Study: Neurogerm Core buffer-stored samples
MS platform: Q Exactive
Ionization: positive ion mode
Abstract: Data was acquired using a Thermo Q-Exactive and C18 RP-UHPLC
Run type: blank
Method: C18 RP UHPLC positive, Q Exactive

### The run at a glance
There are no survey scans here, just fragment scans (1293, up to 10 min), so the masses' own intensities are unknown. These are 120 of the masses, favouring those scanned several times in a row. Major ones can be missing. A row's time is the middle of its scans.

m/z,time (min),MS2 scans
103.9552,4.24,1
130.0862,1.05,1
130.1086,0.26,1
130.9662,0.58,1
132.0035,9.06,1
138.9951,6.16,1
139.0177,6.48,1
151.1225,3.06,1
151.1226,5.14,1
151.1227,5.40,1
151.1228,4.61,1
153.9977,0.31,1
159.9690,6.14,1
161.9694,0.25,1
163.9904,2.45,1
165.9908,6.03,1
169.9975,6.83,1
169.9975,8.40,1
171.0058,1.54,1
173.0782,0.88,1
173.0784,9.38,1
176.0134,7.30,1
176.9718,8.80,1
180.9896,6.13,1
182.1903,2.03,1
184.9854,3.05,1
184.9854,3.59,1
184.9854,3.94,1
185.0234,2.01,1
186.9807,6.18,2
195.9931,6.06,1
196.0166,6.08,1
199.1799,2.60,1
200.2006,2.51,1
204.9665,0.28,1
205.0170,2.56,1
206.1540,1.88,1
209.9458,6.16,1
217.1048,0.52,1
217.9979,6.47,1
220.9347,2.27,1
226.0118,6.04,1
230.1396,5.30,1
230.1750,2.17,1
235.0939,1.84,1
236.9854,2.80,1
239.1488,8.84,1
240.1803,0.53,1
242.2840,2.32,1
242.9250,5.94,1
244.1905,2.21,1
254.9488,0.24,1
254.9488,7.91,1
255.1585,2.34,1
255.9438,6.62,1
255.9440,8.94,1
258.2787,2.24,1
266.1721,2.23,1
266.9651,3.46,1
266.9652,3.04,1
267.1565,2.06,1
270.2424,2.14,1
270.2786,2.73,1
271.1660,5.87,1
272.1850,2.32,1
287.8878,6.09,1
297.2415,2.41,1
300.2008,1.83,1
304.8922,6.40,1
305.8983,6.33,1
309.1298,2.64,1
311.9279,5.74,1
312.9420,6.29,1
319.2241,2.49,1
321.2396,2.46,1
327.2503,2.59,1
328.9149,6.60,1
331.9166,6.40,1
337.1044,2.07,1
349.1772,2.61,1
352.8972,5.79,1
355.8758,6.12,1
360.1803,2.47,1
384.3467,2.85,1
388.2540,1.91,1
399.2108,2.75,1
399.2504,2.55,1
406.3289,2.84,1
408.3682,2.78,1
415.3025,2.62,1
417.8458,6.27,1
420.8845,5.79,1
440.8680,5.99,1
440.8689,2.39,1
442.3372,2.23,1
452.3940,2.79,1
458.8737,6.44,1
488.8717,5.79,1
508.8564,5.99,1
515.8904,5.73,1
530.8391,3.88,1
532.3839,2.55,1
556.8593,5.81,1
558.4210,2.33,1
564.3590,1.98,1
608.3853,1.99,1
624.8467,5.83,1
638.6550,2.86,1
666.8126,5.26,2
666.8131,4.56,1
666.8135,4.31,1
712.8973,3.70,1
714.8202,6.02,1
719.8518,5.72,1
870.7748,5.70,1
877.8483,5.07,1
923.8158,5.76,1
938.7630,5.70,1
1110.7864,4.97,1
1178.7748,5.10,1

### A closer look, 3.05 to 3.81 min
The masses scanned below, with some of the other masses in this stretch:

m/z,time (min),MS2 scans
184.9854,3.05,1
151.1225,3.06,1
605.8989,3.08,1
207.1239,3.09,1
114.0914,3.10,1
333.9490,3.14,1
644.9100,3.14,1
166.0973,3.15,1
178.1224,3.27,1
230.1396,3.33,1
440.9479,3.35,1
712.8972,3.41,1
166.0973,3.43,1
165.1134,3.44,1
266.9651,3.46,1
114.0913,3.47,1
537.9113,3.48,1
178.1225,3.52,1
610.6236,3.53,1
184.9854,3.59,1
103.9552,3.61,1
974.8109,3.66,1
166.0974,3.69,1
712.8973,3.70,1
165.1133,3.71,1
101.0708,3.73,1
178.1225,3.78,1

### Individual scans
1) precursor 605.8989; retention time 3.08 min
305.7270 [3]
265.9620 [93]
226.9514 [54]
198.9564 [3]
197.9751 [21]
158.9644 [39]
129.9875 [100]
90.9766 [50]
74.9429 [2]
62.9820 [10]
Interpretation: Reads as inorganic or metal-containing ion. Confidence 0.80.

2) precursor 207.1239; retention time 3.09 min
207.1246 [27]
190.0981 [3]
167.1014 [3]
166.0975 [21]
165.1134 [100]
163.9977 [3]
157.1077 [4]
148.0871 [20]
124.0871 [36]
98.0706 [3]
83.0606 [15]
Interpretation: Fragment formulas: 166.0975 C8H12N3O+, 165.1134 C8H13N4+, 157.1077 C6H13N4O+, 148.0871 C8H10N3+, 124.0871 C6H10N3+, 83.0606 C4H7N2+. Ion C10H15N4O+, likely [M+H]+ of C10H14N4O; structure open. Confidence 0.81.

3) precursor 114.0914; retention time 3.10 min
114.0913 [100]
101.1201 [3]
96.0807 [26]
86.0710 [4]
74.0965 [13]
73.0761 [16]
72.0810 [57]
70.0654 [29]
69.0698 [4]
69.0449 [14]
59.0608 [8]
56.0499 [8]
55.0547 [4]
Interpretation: Fragment formulas: 72.0810 C4H10N+, 70.0654 C4H8N+. Composition C6H12NO+; not identified further. Confidence 1.00.

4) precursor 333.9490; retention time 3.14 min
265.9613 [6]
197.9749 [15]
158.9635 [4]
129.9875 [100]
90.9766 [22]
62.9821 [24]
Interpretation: Reads as inorganic or metal-containing ion. Confidence 0.80.

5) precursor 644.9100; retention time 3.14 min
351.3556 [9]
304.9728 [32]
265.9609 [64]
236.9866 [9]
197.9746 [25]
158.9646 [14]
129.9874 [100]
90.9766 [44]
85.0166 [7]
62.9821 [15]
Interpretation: Reads as inorganic or metal-containing ion. Confidence 0.80.

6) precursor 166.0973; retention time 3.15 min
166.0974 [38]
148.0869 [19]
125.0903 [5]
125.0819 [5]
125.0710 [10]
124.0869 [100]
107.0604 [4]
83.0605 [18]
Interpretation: Composition C8H12N3O+; not identified further. Confidence 0.99.

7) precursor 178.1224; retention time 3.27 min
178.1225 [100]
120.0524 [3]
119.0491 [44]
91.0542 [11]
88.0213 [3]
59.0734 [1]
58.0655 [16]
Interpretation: Composition C11H16NO+; not identified further. Confidence 1.00.
Structure candidates for C11H16NO [M]+, most likely first:
- (3-formylphenyl)methyl-trimethylazanium, C[N+](C)(C)Cc1cccc(C=O)c1, p=34%
- (2-formylphenyl)methyl-trimethylazanium, C[N+](C)(C)Cc1ccccc1C=O, p=27%
- trimethyl(phenacyl)azanium, C[N+](C)(C)CC(=O)c1ccccc1, p=16%
- (4-formylphenyl)methyl-trimethylazanium, C[N+](C)(C)Cc1ccc(C=O)cc1, p=4%
- not listed, p=19%

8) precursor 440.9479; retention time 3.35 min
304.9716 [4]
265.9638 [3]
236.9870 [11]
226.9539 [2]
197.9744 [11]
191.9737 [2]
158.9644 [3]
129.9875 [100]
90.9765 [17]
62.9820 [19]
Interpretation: Reads as inorganic or metal-containing ion. Confidence 0.80.

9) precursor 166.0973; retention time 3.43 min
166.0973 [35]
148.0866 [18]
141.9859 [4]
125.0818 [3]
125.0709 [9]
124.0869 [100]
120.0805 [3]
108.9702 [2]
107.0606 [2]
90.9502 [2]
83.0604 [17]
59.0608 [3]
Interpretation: Ion C8H12N3O+, likely [M+H]+ of C8H11N3O; structure open. Confidence 0.87.
Structure candidates for C8H11N3O [M+H]+, most likely first:
- N-(2,5-dimethylpyrimidin-4-yl)acetamide, CC(=O)Nc1nc(C)ncc1C (in silico), p=9%
- CC(=O)Nc1cnc(C)nc1C (in silico), p=4%
- CC(=O)Nc1nc(C)cnc1C (in silico), p=4%
- not listed, p=83%

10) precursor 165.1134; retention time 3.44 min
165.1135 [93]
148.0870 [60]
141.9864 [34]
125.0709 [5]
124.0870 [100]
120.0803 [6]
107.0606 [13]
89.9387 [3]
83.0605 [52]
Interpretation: Assigned product ions: 148.0870 C8H10N3+, 124.0870 C6H10N3+, 107.0606 C6H7N2+, 83.0605 C4H7N2+. Composition C8H13N4+; not identified further. Confidence 1.00.

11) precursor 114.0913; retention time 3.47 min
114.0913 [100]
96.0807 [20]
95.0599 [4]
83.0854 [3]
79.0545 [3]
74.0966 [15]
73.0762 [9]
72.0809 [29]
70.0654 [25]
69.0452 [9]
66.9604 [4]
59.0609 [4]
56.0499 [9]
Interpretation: Composition C6H12NO+; not identified further. Confidence 1.00.

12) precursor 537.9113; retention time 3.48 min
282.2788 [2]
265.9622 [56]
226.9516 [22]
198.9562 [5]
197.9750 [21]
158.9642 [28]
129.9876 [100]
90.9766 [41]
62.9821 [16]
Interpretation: Reads as inorganic or metal-containing ion. Confidence 0.80.

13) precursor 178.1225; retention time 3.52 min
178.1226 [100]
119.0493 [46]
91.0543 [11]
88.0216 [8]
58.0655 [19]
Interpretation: Composition C11H16NO+; not identified further. Confidence 1.00.
Structure candidates for C11H16NO [M]+, most likely first:
- (3-formylphenyl)methyl-trimethylazanium, C[N+](C)(C)Cc1cccc(C=O)c1, p=34%
- (2-formylphenyl)methyl-trimethylazanium, C[N+](C)(C)Cc1ccccc1C=O, p=27%
- trimethyl(phenacyl)azanium, C[N+](C)(C)CC(=O)c1ccccc1, p=16%
- (4-formylphenyl)methyl-trimethylazanium, C[N+](C)(C)Cc1ccc(C=O)cc1, p=4%
- not listed, p=19%

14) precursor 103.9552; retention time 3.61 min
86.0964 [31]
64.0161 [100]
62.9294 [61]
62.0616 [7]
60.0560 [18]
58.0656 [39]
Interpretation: Formula: undetermined. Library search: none.

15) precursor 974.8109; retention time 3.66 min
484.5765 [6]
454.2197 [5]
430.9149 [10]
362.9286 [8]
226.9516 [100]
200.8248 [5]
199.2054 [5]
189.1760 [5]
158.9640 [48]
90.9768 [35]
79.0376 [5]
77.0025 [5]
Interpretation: Reads as salt cluster ion. Confidence 0.88.

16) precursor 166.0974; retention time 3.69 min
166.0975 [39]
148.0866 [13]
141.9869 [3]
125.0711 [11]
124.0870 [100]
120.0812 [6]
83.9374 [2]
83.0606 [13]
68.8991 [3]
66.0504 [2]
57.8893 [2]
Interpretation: Ion C8H12N3O+, likely [M+H]+ of C8H11N3O; structure open. Confidence 0.84.
Structure candidates for C8H11N3O [M+H]+, most likely first:
- N-(2,5-dimethylpyrimidin-4-yl)acetamide, CC(=O)Nc1nc(C)ncc1C (in silico), p=9%
- CC(=O)Nc1cnc(C)nc1C (in silico), p=4%
- CC(=O)Nc1nc(C)cnc1C (in silico), p=4%
- not listed, p=83%

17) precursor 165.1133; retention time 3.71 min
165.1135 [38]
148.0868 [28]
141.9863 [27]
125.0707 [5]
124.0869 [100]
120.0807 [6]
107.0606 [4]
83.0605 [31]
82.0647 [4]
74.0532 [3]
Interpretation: Composition C8H13N4+; not identified further. Confidence 1.00.

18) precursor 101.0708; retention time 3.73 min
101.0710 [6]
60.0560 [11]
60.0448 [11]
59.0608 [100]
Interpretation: Neutral losses: C2H2O to 59.0608. Fragments: 60.0448 C2H6NO+, 59.0608 C2H7N2+. Ion C4H9N2O+, likely [M+H]+ of C4H8N2O; structure open. Confidence 0.87.
Structure candidates for C4H8N2O [M+H]+, most likely first:
- N-(1-aminoethylidene)acetamide, CC(=O)N=C(C)N, p=6%
- N'-ethenylacetohydrazide, C=CNNC(C)=O, p=5%
- not listed, p=89%

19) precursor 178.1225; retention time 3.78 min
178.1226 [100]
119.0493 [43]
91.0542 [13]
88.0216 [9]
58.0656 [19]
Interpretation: Fragments: 119.0493 C8H7O+, 91.0542 C7H7+, 58.0656 C3H8N+. Composition C11H16NO+; not identified further. Confidence 1.00. Likely class: Benzene and substituted derivatives.
Structure candidates for C11H16NO [M]+, most likely first:
- (3-formylphenyl)methyl-trimethylazanium, C[N+](C)(C)Cc1cccc(C=O)c1, p=34%
- (2-formylphenyl)methyl-trimethylazanium, C[N+](C)(C)Cc1ccccc1C=O, p=27%
- trimethyl(phenacyl)azanium, C[N+](C)(C)CC(=O)c1ccccc1, p=16%
- (4-formylphenyl)methyl-trimethylazanium, C[N+](C)(C)Cc1ccc(C=O)cc1, p=4%
- not listed, p=19%

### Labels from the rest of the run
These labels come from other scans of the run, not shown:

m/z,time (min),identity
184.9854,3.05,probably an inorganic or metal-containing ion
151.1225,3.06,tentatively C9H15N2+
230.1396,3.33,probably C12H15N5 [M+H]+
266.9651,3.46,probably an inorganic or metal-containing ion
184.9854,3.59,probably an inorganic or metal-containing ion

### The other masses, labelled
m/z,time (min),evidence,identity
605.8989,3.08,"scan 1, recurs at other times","probably an inorganic or metal-containing ion (perhaps background, or a peak's tail)"
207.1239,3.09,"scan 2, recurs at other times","probably C10H14N4O [M+H]+ (perhaps background, or a peak's tail)"
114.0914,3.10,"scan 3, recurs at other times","C6H12NO+ (perhaps background, or a peak's tail)"
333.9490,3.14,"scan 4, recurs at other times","probably an inorganic or metal-containing ion (perhaps background, or a peak's tail)"
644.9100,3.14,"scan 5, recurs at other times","probably an inorganic or metal-containing ion (perhaps background, or a peak's tail)"
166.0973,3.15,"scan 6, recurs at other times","C8H12N3O+ (perhaps background, or a peak's tail)"
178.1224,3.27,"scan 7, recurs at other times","C11H16NO+ (perhaps background, or a peak's tail)"
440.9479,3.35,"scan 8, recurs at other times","probably an inorganic or metal-containing ion (perhaps background, or a peak's tail)"
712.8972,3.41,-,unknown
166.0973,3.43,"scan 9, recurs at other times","probably C8H11N3O [M+H]+ (perhaps background, or a peak's tail)"
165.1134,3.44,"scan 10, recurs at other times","C8H13N4+ (perhaps background, or a peak's tail)"
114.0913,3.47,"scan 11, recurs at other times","C6H12NO+ (perhaps background, or a peak's tail)"
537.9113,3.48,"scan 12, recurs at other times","probably an inorganic or metal-containing ion (perhaps background, or a peak's tail)"
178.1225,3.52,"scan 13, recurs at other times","C11H16NO+ (perhaps background, or a peak's tail)"
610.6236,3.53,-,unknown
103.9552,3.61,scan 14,unknown
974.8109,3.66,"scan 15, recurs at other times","probably a salt cluster ion (perhaps background, or a peak's tail)"
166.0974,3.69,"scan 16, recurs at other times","probably C8H11N3O [M+H]+ (perhaps background, or a peak's tail)"
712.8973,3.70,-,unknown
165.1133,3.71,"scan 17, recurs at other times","C8H13N4+ (perhaps background, or a peak's tail)"
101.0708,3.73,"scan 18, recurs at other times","probably C4H8N2O [M+H]+ (perhaps background, or a peak's tail)"
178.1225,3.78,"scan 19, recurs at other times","C11H16NO+ (perhaps background, or a peak's tail)"